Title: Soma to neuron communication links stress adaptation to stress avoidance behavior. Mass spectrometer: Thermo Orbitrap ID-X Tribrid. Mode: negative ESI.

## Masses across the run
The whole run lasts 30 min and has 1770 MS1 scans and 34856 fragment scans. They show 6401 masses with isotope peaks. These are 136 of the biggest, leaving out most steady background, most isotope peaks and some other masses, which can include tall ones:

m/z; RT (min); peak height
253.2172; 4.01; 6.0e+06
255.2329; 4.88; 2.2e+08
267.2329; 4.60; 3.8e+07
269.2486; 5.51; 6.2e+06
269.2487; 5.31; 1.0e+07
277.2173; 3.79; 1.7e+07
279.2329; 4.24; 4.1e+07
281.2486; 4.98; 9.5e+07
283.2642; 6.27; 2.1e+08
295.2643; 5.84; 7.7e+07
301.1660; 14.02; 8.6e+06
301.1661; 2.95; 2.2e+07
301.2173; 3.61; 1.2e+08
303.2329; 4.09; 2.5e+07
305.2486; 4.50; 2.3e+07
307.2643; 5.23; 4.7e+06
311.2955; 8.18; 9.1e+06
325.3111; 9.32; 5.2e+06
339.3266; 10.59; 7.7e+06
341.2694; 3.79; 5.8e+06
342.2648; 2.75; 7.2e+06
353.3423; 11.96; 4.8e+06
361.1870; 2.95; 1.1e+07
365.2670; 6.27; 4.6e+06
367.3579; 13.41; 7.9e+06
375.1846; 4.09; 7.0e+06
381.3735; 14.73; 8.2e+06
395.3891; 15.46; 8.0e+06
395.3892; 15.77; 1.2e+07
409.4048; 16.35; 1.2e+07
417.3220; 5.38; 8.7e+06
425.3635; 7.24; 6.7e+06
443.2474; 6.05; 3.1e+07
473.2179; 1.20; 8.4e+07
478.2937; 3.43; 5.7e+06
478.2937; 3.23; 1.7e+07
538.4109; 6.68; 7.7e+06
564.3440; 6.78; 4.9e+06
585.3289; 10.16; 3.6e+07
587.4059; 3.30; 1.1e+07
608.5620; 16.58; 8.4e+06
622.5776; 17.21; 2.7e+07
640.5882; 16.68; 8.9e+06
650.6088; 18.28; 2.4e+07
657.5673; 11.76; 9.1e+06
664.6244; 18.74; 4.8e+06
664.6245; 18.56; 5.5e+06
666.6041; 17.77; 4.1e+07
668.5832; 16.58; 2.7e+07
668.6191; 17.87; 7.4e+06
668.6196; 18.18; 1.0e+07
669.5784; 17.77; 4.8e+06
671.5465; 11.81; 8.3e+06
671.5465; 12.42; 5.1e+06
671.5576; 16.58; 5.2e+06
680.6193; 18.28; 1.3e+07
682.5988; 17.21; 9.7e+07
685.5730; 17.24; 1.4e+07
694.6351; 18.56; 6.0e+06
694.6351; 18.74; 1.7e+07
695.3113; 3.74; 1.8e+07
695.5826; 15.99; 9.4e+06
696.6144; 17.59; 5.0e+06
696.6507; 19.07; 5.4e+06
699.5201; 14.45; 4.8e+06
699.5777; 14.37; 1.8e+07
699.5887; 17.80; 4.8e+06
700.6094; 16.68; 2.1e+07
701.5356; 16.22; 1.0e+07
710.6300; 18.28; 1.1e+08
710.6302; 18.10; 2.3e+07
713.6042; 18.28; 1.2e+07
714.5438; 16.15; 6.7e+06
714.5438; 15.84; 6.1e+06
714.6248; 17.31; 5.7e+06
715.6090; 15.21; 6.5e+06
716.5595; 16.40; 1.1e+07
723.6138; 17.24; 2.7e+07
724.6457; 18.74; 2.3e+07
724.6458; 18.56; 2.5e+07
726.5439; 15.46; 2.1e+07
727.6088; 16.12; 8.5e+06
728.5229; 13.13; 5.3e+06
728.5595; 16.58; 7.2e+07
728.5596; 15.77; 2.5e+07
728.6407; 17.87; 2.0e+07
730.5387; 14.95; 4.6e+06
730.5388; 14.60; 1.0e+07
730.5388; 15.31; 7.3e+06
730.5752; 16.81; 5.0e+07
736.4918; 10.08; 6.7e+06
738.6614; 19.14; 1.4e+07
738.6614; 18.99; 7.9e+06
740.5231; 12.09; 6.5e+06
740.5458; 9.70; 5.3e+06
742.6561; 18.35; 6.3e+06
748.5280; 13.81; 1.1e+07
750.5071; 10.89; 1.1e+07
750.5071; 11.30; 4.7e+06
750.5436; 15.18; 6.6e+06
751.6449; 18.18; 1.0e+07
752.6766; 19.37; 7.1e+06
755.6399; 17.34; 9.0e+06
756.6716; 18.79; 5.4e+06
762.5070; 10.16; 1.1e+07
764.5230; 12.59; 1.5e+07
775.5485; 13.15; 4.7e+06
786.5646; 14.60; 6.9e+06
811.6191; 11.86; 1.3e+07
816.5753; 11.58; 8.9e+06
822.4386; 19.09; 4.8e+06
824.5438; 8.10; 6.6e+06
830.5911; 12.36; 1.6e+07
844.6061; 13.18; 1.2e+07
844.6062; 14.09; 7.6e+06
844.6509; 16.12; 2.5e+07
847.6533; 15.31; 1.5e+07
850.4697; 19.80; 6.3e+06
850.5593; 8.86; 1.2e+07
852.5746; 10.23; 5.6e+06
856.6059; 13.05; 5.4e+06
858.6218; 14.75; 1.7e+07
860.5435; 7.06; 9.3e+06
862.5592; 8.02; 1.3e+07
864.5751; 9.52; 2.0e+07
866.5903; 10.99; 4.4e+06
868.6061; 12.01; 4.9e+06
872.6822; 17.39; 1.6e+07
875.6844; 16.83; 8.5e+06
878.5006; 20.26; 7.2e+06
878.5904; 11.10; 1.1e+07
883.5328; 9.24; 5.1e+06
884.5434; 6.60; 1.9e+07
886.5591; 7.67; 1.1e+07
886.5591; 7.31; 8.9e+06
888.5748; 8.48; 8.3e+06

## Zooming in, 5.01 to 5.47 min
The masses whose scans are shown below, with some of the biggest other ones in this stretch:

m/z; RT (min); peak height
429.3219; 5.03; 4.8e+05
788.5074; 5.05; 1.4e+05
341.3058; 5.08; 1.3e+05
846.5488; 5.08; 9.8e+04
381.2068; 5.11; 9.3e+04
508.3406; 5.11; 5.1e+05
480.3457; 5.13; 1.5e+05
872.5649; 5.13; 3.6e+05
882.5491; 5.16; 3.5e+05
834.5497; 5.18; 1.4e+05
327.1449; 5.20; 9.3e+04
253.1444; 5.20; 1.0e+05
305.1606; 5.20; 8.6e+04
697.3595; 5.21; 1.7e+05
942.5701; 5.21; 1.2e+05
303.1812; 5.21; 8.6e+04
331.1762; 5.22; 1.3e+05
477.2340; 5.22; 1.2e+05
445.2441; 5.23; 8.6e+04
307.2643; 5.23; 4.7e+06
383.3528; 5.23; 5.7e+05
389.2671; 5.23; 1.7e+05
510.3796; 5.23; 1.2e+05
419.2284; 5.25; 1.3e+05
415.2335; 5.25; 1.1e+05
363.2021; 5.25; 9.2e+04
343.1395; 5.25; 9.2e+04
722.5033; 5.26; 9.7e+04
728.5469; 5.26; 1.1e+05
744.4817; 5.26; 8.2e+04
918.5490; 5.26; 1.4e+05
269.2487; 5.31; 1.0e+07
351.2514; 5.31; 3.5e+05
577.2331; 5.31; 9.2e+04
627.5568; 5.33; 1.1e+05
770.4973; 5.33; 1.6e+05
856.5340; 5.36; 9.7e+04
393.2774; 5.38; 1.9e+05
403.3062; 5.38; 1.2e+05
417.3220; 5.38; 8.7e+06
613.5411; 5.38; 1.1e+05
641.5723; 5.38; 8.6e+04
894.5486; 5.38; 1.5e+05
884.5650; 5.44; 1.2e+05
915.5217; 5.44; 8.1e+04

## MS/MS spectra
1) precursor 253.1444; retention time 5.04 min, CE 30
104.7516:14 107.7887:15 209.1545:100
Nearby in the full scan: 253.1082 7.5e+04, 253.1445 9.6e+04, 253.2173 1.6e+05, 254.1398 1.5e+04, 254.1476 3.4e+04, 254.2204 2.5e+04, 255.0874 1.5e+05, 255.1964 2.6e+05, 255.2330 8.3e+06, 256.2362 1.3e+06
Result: Ion C14H21O4-, likely [M-H]- of C14H22O4; structure open. This scan alone may not settle the call. The spectrum may be mixed.
Peak formulas, by exact mass: 209.1545: C13H21O2- loss of CO2
Possible structures for C14H22O4 [M-H]- (probability): C=C1C(=O)OC(CCCCCCCC)C1C(=O)O, p=26% | 4-methyl-2-octyl-5-oxo-2H-furan-3-carboxylic acid, CCCCCCCCC1OC(=O)C(C)=C1C(=O)O, p=4% | not listed, p=70%

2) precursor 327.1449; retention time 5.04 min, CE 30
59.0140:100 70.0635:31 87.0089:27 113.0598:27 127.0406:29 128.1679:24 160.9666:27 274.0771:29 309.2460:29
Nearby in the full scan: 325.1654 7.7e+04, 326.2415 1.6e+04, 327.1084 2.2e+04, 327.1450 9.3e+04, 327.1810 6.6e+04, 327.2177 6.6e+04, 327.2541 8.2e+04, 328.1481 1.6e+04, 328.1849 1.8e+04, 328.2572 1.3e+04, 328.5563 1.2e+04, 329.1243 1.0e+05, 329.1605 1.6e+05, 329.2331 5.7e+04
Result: Tentative composition C16H23O7-. This scan alone may not settle the call. The spectrum may be mixed.

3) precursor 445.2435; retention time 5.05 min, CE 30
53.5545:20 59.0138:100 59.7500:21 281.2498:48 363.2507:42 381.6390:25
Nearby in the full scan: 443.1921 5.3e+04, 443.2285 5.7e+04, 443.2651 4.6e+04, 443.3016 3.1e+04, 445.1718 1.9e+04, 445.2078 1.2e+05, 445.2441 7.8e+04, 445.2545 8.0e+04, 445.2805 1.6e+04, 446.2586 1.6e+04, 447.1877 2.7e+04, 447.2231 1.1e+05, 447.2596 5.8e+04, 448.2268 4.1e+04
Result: Tentative composition C22H37O9-. This scan alone may not settle the call. The spectrum may be mixed.

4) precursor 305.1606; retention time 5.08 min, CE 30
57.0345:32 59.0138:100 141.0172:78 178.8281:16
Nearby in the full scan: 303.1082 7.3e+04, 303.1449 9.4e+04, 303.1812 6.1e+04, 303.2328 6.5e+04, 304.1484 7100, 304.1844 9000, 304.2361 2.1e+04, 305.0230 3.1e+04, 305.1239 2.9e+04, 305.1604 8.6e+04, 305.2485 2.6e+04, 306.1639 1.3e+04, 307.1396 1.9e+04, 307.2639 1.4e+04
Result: Tentative composition C14H25O7-. This scan alone may not settle the call. The spectrum may be mixed.
Peak formulas, by exact mass: 57.0345: C3H5O- | 59.0138: C2H3O2-

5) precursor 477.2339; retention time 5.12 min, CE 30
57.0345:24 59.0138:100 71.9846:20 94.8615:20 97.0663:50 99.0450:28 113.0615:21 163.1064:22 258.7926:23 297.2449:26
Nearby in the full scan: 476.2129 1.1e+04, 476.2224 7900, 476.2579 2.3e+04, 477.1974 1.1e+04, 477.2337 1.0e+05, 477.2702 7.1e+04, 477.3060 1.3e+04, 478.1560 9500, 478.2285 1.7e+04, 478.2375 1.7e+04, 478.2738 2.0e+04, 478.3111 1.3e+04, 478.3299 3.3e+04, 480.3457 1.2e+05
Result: Tentative composition C22H37O11-.
Peak formulas, by exact mass: 57.0345: C3H5O- | 59.0138: C2H3O2- | 97.0663: C6H9O- | 99.0450: C5H7O2- | 113.0615: C6H9O2-

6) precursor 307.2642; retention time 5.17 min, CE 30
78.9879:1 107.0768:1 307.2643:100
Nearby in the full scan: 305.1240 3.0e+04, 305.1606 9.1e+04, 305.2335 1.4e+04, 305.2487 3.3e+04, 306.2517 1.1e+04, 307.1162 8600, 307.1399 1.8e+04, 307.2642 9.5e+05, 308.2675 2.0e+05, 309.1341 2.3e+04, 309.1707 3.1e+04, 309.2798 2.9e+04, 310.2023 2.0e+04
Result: Tentative composition C20H35O2-. Another ion of the same compound would help confirm this.

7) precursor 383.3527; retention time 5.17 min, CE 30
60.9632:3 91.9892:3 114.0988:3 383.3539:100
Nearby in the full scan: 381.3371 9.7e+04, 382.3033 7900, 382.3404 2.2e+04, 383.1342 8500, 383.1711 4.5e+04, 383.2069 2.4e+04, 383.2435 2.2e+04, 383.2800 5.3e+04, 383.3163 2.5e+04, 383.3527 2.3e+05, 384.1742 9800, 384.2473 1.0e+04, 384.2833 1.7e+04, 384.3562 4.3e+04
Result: Tentative composition C24H47O3-. This scan alone may not settle the call.

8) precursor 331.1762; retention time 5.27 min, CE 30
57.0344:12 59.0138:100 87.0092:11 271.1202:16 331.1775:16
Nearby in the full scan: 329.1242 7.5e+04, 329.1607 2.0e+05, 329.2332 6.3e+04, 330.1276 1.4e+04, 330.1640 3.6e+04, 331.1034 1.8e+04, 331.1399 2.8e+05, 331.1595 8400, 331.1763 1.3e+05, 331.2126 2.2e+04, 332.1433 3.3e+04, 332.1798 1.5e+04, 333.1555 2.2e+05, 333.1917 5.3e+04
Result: Ion formula C16H27O7-; adduct and structure open.
Peak formulas, by exact mass: 57.0344: C3H5O- | 59.0138: C2H3O2- | 87.0092: C3H3O3- | 331.1775: C16H27O7- precursor

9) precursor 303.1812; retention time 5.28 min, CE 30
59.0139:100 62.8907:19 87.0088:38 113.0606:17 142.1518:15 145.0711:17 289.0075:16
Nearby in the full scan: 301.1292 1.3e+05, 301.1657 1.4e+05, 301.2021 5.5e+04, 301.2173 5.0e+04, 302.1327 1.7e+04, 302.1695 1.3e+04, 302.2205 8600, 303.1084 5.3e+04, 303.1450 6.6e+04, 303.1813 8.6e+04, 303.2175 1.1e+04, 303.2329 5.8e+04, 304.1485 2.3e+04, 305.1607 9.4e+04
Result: Ion formula C15H27O6-; adduct and structure open.
Peak formulas, by exact mass: 59.0139: C2H3O2- | 87.0088: C3H3O3- | 113.0606: C6H9O2-

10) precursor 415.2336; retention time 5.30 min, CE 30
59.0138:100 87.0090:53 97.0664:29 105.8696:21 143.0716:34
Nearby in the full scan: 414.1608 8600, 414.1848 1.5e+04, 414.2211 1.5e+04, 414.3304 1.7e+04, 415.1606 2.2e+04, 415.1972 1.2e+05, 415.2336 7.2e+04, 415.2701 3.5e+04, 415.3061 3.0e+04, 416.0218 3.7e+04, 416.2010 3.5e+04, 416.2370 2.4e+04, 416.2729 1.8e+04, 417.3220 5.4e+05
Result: Ion formula C21H35O8-; adduct and structure open.
Peak formulas, by exact mass: 59.0138: C2H3O2- | 87.0090: C3H3O3- | 97.0664: C6H9O- | 143.0716: C7H11O3-

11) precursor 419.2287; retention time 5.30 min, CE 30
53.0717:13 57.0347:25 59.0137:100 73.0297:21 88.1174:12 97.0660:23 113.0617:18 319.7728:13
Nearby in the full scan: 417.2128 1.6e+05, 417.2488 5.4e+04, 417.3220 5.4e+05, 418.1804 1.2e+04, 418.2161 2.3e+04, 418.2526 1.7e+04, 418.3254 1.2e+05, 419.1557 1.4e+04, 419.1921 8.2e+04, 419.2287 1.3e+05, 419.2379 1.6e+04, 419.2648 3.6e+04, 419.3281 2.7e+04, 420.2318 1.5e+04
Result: Ion formula C20H35O9-; adduct and structure open.
Peak formulas, by exact mass: 57.0347: C3H5O- | 59.0137: C2H3O2- | 73.0297: C3H5O2- | 97.0660: C6H9O- | 113.0617: C6H9O2-

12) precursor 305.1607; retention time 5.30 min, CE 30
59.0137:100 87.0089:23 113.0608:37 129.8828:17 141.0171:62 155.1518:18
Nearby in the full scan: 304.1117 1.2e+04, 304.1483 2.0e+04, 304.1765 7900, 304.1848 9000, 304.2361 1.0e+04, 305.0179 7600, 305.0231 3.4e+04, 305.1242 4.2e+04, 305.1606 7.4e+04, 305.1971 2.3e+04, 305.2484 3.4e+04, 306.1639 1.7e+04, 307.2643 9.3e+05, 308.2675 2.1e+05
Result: Ion formula C14H25O7-; adduct and structure open. Another ion of the same compound would help confirm this.
Peak formulas, by exact mass: 59.0137: C2H3O2- | 87.0089: C3H3O3- | 113.0608: C6H9O2-

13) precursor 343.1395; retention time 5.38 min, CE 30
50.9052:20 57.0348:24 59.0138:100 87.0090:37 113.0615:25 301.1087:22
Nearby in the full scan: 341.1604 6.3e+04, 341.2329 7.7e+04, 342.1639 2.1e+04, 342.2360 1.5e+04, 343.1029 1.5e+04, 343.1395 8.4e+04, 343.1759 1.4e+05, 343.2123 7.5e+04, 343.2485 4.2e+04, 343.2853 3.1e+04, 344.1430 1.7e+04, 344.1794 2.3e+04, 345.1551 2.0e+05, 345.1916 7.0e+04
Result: Ion formula C16H23O8-; adduct and structure open.
Peak formulas, by exact mass: 57.0348: C3H5O- | 59.0138: C2H3O2- | 87.0090: C3H3O3- | 113.0615: C6H9O2-

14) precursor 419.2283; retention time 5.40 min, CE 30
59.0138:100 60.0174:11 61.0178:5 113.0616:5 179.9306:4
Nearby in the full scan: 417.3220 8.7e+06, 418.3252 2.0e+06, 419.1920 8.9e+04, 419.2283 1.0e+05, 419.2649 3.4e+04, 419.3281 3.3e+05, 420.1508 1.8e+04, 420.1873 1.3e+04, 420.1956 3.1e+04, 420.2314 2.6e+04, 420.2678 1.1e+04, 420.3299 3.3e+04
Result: Ion formula C20H35O9-; adduct and structure open. This scan alone may not settle the call. The spectrum may be mixed.
Peak formulas, by exact mass: 59.0138: C2H3O2- | 113.0616: C6H9O2-

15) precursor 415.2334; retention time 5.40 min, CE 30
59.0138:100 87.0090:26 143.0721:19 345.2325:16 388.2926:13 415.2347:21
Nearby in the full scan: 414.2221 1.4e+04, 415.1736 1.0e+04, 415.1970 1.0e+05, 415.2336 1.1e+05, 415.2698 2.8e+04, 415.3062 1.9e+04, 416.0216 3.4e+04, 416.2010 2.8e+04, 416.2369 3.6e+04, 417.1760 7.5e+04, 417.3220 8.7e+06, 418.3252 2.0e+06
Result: Ion formula C21H35O8-; adduct and structure open.
Peak formulas, by exact mass: 59.0138: C2H3O2- | 87.0090: C3H3O3- | 143.0721: C7H11O3- | 415.2347: C21H35O8- precursor

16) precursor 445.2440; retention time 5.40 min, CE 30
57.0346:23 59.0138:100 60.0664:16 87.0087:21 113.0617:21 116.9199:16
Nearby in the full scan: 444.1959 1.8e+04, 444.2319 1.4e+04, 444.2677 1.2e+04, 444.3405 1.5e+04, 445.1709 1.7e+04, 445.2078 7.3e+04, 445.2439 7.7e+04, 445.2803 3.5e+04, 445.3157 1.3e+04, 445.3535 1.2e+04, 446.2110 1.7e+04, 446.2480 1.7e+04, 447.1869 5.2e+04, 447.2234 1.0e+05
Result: Tentative composition C22H37O9-. The spectrum may be mixed.
Peak formulas, by exact mass: 57.0346: C3H5O- | 59.0138: C2H3O2- | 87.0087: C3H3O3- | 113.0617: C6H9O2-

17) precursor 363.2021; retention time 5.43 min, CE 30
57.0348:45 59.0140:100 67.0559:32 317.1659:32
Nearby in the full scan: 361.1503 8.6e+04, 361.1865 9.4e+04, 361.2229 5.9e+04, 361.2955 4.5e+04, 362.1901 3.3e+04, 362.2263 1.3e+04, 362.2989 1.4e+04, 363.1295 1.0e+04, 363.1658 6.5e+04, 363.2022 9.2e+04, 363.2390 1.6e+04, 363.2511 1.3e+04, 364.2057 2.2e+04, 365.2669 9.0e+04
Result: Ion formula C17H31O8-; adduct and structure open.
Peak formulas, by exact mass: 57.0348: C3H5O- | 59.0140: C2H3O2- | 67.0559: C5H7-

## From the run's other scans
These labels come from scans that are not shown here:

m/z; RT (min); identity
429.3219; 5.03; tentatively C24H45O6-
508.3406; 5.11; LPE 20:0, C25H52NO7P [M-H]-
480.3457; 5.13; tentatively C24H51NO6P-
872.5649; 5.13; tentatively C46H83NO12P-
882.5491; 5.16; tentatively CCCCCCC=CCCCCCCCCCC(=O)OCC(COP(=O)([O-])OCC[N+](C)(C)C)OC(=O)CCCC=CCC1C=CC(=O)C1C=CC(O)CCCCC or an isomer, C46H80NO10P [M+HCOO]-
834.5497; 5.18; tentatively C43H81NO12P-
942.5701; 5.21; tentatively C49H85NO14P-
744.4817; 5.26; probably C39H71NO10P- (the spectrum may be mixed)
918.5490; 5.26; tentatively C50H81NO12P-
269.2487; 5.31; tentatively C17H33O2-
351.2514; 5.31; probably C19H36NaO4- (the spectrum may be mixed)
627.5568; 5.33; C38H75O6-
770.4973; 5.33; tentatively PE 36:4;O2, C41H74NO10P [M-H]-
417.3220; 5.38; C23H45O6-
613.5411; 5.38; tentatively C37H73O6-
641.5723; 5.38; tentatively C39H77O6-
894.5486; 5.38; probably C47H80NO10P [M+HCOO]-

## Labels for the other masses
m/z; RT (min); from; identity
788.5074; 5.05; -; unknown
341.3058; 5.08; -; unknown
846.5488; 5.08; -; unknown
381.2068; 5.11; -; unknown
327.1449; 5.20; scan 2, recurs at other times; tentatively C16H23O7- (the spectrum may be mixed) (perhaps background, or a peak's tail)
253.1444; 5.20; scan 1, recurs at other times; probably C14H22O4 [M-H]- (the spectrum may be mixed) (perhaps background, or a peak's tail)
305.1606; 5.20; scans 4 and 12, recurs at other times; tentatively C14H25O7- (the spectrum may be mixed) (perhaps background, or a peak's tail)
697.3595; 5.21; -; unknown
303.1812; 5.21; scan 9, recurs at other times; C15H27O6- (perhaps background, or a peak's tail)
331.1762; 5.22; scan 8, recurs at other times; C16H27O7- (perhaps background, or a peak's tail)
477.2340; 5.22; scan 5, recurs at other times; tentatively C22H37O11- (perhaps background, or a peak's tail)
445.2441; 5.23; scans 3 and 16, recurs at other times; tentatively C22H37O9- (the spectrum may be mixed) (perhaps background, or a peak's tail)
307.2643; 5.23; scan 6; tentatively C20H35O2-
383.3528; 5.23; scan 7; tentatively C24H47O3-
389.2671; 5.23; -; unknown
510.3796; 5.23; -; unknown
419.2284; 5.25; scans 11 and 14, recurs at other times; C20H35O9- (perhaps background, or a peak's tail)
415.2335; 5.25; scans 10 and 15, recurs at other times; C21H35O8- (perhaps background, or a peak's tail)
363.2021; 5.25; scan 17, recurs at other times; C17H31O8- (perhaps background, or a peak's tail)
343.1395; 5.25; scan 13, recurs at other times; C16H23O8- (perhaps background, or a peak's tail)
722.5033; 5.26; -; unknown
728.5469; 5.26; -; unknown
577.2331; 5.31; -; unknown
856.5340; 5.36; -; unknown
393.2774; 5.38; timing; probably [M+Cl]- of the molecule that gives 417.3220 (C21H42O4)
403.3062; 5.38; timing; probably [M+HCOO]- of the molecule that gives 417.3220 (C21H42O4)
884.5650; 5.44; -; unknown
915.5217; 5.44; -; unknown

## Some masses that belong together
- At 5.38 min, 3 masses probably come from one molecule, C21H42O4: 417.3220 [M+CH3COO]-, 403.3062 [M+HCOO]- and 393.2774 [M+Cl]-.